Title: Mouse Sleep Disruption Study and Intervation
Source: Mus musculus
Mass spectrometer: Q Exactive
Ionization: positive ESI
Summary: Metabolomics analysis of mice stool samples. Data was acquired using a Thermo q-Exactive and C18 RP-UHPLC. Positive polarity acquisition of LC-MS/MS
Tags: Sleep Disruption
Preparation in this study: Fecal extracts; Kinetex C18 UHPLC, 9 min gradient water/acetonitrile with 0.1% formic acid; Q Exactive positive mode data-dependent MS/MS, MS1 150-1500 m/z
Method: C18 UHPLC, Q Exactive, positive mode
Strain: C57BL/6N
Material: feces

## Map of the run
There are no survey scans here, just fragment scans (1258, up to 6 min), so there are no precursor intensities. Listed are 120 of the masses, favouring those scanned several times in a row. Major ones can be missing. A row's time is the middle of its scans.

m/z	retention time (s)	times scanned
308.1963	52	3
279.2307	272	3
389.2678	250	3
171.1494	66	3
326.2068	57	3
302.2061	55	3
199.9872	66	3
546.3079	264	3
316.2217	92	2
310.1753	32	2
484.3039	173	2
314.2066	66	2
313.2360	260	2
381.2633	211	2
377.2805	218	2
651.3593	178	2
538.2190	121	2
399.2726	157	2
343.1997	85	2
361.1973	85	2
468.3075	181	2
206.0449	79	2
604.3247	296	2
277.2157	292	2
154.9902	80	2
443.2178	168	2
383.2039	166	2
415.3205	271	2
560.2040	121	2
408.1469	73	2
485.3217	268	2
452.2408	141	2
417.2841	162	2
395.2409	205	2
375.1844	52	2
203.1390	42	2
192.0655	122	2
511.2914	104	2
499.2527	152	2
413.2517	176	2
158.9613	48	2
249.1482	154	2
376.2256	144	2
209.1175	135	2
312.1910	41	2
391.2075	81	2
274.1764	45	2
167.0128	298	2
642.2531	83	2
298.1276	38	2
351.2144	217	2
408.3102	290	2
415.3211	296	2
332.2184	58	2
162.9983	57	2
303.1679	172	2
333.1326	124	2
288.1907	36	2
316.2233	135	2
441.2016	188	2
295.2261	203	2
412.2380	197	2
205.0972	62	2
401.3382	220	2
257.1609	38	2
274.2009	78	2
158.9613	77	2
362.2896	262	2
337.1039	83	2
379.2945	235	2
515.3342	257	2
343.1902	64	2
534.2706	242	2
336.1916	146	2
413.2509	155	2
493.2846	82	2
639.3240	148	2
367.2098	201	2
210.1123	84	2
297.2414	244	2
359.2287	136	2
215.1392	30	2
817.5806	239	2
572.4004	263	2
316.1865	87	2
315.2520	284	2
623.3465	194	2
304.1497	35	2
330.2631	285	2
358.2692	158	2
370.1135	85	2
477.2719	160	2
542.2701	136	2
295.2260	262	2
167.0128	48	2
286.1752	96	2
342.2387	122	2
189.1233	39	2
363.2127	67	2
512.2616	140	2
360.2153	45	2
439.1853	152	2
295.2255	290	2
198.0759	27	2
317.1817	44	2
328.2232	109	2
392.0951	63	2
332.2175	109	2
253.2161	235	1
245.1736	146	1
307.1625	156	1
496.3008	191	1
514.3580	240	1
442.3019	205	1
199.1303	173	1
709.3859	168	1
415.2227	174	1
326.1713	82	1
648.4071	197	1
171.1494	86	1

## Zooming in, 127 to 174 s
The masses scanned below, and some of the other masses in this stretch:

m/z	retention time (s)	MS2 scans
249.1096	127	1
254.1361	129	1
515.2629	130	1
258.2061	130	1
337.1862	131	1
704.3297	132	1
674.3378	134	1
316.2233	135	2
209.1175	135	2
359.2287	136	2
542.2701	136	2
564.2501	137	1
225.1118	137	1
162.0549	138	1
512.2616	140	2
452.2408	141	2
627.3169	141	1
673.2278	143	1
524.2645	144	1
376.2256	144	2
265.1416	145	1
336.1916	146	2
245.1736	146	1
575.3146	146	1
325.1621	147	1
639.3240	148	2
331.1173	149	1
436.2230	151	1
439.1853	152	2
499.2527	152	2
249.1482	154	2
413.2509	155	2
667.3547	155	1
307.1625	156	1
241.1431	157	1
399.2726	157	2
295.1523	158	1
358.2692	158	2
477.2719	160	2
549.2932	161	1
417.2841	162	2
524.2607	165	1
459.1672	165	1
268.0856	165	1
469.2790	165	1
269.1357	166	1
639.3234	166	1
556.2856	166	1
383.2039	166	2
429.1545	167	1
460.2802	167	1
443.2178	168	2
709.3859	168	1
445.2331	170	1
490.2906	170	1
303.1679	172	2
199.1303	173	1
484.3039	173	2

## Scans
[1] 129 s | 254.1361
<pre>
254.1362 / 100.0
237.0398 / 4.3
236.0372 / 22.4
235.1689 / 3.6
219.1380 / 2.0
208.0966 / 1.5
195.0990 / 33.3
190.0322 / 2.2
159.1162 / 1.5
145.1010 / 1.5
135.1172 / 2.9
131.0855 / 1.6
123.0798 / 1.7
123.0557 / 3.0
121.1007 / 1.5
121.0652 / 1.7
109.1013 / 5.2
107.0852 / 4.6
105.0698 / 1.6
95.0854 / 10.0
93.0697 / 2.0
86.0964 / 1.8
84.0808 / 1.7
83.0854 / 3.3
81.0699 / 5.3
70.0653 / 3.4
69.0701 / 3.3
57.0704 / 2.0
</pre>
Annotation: C11H21NNaO4+; most likely C11H21NO4 as [M+Na]+. No structure assigned. Another ion of the same compound would help confirm this. Confidence 0.93.

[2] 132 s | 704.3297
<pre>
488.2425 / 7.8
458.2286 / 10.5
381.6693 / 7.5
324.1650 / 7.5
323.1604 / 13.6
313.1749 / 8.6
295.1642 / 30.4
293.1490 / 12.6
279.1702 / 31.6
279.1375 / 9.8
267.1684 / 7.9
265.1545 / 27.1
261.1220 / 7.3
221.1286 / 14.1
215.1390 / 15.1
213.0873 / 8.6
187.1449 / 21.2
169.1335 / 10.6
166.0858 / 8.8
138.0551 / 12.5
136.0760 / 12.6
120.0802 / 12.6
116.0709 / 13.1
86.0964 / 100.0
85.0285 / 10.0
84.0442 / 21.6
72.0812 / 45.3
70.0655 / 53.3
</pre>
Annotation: By mass alone: 116.0709 C5H10NO2+, 86.0964 C5H12N+, 84.0442 C4H6NO+, 72.0812 C4H10N+, 70.0655 C4H8N+. Possible markers: 86.0964 (leucine or isoleucine immonium), 84.0442 (glutamate or glutamine fragment), 70.0655 (proline immonium). No formula scored well. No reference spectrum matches.

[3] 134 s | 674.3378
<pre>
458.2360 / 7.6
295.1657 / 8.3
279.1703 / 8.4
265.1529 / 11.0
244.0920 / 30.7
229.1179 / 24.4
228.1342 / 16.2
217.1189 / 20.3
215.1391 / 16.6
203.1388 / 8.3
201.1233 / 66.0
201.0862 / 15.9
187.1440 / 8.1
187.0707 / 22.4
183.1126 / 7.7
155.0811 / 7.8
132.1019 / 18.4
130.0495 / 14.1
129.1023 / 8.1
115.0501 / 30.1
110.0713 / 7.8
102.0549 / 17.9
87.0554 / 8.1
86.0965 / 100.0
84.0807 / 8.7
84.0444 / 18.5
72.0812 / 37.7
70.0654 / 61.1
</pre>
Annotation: C28H48N7O12+; most likely C28H47N7O12 as [M+H]+. No structure assigned. Confidence 0.92. Class: Carboxylic acids and derivatives.

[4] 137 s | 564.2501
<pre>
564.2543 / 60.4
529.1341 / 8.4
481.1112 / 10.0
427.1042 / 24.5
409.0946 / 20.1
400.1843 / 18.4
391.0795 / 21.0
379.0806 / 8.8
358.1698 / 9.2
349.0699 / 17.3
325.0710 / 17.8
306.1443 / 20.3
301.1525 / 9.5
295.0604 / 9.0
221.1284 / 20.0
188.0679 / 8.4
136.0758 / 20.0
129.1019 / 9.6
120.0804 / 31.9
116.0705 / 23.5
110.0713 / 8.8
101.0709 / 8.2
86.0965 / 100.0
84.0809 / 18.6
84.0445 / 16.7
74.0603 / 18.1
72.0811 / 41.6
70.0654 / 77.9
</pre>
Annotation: Best ion formula, uncertain: C25H39N3NaO10+. Another ion of the same compound would help confirm this. Confidence 0.66.

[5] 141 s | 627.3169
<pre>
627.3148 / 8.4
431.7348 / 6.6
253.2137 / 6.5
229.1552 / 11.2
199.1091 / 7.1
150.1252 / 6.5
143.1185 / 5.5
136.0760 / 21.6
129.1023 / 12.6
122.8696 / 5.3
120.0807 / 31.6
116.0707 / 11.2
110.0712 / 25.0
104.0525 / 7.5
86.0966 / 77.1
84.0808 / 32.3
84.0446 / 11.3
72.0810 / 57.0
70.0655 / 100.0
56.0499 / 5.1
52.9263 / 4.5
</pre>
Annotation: Best ion formula, uncertain: C27H48N4NaO11+. Another ion of the same compound would help confirm this. Confidence 0.68.

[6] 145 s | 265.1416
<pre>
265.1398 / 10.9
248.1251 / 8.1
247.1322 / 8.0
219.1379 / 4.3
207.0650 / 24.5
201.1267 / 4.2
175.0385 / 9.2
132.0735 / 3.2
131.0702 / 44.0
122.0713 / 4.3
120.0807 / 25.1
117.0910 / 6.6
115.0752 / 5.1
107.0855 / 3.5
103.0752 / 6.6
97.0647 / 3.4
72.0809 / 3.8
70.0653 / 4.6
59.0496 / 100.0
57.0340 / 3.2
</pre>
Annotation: By mass alone: 120.0807 C8H10N+, 59.0496 C3H7O+. Possible markers: 120.0807 (phenylalanine immonium). Ranked ion formulas (unconfirmed): C15H21O4+ 0.47. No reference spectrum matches.

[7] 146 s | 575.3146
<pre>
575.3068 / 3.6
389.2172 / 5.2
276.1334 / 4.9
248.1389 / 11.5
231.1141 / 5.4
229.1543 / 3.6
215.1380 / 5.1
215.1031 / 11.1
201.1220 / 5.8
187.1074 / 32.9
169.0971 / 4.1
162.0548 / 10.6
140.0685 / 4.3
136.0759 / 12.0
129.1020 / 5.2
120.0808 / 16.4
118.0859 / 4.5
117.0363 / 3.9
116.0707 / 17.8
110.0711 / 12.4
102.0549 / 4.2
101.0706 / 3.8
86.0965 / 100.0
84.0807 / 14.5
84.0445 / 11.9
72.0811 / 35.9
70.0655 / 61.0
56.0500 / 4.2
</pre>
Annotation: By mass alone: 120.0808 C8H10N+, 116.0707 C5H10NO2+, 86.0965 C5H12N+, 72.0811 C4H10N+, 70.0655 C4H8N+. Possible markers: 120.0808 (phenylalanine immonium), 86.0965 (leucine or isoleucine immonium), 70.0655 (proline immonium). No formula scored well. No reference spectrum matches.

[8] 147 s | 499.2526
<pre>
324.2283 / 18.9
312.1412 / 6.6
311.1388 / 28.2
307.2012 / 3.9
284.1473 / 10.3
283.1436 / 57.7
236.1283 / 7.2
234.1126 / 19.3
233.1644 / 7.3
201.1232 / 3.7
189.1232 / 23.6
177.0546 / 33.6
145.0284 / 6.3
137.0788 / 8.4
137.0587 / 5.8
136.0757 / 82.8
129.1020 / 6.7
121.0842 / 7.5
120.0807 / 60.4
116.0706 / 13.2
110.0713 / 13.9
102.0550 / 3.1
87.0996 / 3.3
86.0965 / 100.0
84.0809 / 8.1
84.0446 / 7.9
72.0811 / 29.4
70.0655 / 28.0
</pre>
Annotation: C26H35N4O6+; most likely C26H34N4O6 as [M+H]+. No structure assigned. Confidence 0.98.
Chance of each structure for C26H34N4O6 [M+H]+:
  CCC(C)C(NC(=O)C(Cc1ccccc1)NC(=O)C(N)Cc1ccc(O)cc1)C(=O)NCC(=O)O (in silico): 15%
  other: 85%

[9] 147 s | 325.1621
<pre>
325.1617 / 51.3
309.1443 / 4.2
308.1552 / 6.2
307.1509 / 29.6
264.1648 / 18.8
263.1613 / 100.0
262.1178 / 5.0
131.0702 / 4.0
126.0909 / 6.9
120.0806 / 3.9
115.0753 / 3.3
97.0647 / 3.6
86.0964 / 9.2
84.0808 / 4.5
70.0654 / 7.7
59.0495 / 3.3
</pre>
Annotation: C15H26NaO6+; most likely C15H26O6 as [M+Na]+. No structure assigned. Confidence 0.93.

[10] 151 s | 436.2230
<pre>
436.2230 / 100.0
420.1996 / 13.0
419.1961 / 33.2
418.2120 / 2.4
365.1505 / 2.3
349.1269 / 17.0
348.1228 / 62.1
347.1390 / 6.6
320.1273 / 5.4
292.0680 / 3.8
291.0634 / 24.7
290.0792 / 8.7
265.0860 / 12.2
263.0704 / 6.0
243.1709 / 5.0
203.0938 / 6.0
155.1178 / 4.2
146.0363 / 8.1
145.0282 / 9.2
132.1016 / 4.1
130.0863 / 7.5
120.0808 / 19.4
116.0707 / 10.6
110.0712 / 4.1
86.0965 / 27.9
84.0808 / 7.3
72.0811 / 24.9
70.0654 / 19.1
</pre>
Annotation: C25H30N3O4+; most likely C25H29N3O4 as [M+H]+. No structure assigned. Confidence 0.89.
Chance of each structure for C25H29N3O4 [M+H]+:
  Cadabicine, O=C1C=Cc2ccc(O)c(c2)Oc2ccc(cc2)C=CC(=O)NCCCNCCCCN1: 22%
  O=C1C=Cc2ccc(cc2)Oc2cc(ccc2O)C=CC(=O)NCCCNCCCCN1 (in silico): 6%
  other: 72%

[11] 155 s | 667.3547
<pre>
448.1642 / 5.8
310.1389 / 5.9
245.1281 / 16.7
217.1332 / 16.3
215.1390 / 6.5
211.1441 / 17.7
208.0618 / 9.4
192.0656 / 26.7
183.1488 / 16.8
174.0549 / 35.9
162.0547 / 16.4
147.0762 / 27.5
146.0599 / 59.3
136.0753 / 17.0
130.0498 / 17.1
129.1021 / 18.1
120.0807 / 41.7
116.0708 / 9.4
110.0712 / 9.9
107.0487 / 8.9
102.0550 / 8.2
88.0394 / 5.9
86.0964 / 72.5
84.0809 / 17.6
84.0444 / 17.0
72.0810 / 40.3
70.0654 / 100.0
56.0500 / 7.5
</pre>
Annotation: By mass alone: 147.0762 C5H11N2O3+, 120.0807 C8H10N+, 86.0964 C5H12N+, 72.0810 C4H10N+, 70.0654 C4H8N+. Possible markers: 120.0807 (phenylalanine immonium), 86.0964 (leucine or isoleucine immonium), 70.0654 (proline immonium). No formula scored well. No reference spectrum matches.

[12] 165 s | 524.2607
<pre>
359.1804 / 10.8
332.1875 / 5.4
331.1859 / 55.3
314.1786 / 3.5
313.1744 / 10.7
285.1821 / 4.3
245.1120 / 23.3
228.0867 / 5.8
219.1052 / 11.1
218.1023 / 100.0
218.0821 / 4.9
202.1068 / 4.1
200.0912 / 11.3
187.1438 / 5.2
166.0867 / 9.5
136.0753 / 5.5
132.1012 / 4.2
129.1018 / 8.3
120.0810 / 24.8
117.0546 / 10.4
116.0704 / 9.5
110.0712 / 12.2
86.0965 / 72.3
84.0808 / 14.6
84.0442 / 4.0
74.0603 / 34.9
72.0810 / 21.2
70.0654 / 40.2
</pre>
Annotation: By mass alone: 120.0810 C8H10N+, 86.0965 C5H12N+, 74.0603 C3H8NO+, 72.0810 C4H10N+, 70.0654 C4H8N+. Possible markers: 120.0810 (phenylalanine immonium), 86.0965 (leucine or isoleucine immonium), 70.0654 (proline immonium). No formula scored well. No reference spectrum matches.

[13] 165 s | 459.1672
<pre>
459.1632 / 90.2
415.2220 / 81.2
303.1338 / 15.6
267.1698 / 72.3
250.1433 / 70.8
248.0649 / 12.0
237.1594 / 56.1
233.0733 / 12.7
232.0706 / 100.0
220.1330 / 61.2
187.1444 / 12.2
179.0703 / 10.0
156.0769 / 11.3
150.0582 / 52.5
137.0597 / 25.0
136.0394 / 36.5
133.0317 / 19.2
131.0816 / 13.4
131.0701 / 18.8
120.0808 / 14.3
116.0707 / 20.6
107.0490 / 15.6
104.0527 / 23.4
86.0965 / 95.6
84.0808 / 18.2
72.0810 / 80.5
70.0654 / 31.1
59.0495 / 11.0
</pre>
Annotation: By mass alone: 116.0707 C5H10NO2+, 86.0965 C5H12N+, 84.0808 C5H10N+, 72.0810 C4H10N+, 70.0654 C4H8N+. Possible markers: 86.0965 (leucine or isoleucine immonium), 84.0808 (lysine or pipecolate immonium), 70.0654 (proline immonium). No formula scored well. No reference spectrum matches.

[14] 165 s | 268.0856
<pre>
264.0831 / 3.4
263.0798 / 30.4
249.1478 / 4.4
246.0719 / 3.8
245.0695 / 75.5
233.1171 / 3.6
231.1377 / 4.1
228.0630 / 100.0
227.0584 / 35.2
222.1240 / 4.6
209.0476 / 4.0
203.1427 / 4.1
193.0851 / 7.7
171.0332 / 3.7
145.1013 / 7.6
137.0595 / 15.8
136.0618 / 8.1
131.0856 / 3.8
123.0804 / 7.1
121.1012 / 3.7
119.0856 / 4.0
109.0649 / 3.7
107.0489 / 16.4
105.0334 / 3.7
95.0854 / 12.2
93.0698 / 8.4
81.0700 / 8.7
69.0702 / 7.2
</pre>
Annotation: By mass alone: 95.0854 C7H11+, 93.0698 C7H9+, 81.0700 C6H9+, 69.0702 C5H9+. No formula scored well. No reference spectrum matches.

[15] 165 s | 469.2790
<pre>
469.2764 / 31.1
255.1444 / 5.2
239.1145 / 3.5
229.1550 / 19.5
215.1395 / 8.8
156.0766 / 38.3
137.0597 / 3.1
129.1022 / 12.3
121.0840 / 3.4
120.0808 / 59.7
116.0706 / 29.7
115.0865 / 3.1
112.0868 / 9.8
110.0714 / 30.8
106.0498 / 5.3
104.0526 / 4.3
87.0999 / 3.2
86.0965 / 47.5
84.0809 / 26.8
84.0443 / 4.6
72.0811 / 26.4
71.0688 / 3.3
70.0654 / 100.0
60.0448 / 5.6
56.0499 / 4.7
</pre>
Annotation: By mass alone: 120.0808 C8H10N+, 116.0706 C5H10NO2+, 86.0965 C5H12N+, 84.0809 C5H10N+, 70.0654 C4H8N+. Possible markers: 120.0808 (phenylalanine immonium), 86.0965 (leucine or isoleucine immonium), 84.0809 (lysine or pipecolate immonium). No formula scored well. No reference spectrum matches.

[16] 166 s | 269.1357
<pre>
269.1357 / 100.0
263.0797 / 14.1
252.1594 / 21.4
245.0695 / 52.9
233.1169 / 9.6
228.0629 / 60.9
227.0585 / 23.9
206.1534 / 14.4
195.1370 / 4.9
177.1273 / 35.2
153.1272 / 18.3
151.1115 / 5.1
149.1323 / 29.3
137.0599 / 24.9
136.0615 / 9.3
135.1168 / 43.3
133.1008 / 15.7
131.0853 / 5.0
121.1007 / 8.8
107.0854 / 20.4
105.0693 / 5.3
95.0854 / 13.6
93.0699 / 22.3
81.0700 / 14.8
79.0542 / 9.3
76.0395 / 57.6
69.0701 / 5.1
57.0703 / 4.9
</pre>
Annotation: Best ion formula, uncertain: C12H22NaO5+.

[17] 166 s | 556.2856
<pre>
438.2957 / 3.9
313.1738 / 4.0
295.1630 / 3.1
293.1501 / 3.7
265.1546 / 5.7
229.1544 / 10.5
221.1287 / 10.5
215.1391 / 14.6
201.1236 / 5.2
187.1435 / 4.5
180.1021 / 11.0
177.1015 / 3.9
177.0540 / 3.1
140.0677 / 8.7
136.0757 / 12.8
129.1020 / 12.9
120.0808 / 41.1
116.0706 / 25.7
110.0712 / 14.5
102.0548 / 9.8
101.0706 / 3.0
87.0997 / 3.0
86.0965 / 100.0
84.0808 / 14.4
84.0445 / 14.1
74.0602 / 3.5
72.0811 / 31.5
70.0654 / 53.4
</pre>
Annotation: By mass alone: 120.0808 C8H10N+, 116.0706 C5H10NO2+, 86.0965 C5H12N+, 72.0811 C4H10N+, 70.0654 C4H8N+. Possible markers: 120.0808 (phenylalanine immonium), 86.0965 (leucine or isoleucine immonium), 70.0654 (proline immonium). No formula scored well. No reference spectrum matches.

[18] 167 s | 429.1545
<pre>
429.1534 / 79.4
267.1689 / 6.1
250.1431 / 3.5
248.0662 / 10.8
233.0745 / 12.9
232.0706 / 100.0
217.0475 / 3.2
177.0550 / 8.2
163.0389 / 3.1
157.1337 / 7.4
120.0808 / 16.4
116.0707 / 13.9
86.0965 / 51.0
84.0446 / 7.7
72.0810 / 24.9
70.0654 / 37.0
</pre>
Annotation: By mass alone: 120.0808 C8H10N+, 116.0707 C5H10NO2+, 86.0965 C5H12N+, 72.0810 C4H10N+, 70.0654 C4H8N+. Possible markers: 120.0808 (phenylalanine immonium), 86.0965 (leucine or isoleucine immonium), 70.0654 (proline immonium). No formula scored well. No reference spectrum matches.

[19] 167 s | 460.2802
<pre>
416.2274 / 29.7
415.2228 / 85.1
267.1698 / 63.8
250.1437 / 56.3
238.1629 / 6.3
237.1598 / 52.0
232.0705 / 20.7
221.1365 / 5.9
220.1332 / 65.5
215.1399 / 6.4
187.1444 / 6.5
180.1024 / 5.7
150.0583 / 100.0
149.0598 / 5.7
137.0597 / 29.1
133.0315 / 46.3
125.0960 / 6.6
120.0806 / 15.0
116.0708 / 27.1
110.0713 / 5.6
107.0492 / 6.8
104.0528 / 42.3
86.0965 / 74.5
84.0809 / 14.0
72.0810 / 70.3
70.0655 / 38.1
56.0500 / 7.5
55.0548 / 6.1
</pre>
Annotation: Losses from the precursor: C2H7N to 415.2228. By mass alone: 120.0806 C8H10N+, 116.0708 C5H10NO2+, 86.0965 C5H12N+, 72.0810 C4H10N+, 70.0655 C4H8N+. Possible markers: 120.0806 (phenylalanine immonium), 86.0965 (leucine or isoleucine immonium), 70.0655 (proline immonium). No formula scored well. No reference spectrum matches.

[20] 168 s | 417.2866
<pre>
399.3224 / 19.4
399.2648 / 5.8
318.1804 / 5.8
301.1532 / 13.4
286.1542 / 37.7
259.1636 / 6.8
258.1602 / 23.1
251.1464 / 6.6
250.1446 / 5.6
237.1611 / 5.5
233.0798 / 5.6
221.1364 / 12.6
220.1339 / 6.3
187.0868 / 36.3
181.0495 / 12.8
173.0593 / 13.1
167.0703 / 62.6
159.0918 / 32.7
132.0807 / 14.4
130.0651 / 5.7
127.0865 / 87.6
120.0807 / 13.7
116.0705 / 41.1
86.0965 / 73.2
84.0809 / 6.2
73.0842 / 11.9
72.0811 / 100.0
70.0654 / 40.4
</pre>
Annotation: By mass alone: 159.0918 C10H11N2+, 116.0705 C5H10NO2+, 86.0965 C5H12N+, 72.0811 C4H10N+, 70.0654 C4H8N+. Possible markers: 159.0918 (tryptophan immonium), 86.0965 (leucine or isoleucine immonium), 70.0654 (proline immonium). Ranked ion formulas (unconfirmed): C21H42N2O4P+ 0.22. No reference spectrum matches.

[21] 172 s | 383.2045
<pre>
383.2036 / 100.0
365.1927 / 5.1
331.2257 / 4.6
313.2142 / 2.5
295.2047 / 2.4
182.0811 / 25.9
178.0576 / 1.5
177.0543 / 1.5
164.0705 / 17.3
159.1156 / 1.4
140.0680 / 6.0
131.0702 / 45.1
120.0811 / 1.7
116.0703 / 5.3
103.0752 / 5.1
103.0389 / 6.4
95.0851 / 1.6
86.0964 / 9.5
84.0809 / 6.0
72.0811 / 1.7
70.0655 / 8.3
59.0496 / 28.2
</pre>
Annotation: Losses from the precursor: H2O to 365.1927. By mass alone: 103.0389 C4H7O3+, 86.0964 C5H12N+, 84.0809 C5H10N+, 70.0655 C4H8N+, 59.0496 C3H7O+. Possible markers: 86.0964 (leucine or isoleucine immonium), 70.0655 (proline immonium). No formula scored well. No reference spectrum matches.

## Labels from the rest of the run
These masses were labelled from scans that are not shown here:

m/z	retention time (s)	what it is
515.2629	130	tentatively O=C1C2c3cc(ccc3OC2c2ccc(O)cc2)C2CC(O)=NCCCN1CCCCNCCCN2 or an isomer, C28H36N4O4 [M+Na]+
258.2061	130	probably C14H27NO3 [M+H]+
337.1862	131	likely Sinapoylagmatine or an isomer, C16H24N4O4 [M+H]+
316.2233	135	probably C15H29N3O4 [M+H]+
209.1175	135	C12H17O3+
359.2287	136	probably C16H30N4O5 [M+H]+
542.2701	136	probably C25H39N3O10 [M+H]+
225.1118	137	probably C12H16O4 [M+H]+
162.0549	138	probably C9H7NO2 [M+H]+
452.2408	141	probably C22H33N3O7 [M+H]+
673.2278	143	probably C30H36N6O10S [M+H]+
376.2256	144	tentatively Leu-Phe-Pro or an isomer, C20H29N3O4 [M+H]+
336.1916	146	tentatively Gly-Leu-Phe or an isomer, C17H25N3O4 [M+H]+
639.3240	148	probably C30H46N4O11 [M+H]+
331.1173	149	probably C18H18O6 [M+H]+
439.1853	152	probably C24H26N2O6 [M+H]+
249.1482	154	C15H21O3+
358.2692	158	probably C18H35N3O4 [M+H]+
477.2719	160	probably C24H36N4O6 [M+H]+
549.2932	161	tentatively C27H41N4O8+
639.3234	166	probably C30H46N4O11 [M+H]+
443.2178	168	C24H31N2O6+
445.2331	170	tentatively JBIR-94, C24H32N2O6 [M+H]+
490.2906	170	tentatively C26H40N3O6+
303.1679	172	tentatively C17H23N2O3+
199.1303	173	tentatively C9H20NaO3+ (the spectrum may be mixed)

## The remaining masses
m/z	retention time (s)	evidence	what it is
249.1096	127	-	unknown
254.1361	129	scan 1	probably C11H21NO4 [M+Na]+
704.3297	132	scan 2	unknown
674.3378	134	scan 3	probably C28H47N7O12 [M+H]+
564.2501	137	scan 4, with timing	probably [M+Na]+ of the molecule that gives 542.2701 (C25H39N3O10)
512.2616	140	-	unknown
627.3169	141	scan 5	tentatively C27H48N4NaO11+
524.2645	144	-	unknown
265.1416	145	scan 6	unknown
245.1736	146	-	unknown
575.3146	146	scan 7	unknown
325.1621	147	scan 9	probably C15H26O6 [M+Na]+
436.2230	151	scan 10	probably C25H29N3O4 [M+H]+
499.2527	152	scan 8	probably C26H34N4O6 [M+H]+
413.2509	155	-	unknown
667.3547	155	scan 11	unknown
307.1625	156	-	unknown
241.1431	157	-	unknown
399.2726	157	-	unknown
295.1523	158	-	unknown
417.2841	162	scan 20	unknown
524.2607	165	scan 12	unknown
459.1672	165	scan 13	unknown
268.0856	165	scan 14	unknown
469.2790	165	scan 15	unknown
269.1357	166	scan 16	tentatively C12H22NaO5+
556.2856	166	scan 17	unknown
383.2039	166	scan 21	unknown
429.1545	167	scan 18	unknown
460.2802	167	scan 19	unknown
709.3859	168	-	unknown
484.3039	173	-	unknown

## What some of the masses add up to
- At 136 s, 2 masses probably come from one molecule, C25H39N3O10: 542.2701 [M+H]+ and 564.2501 [M+Na]+.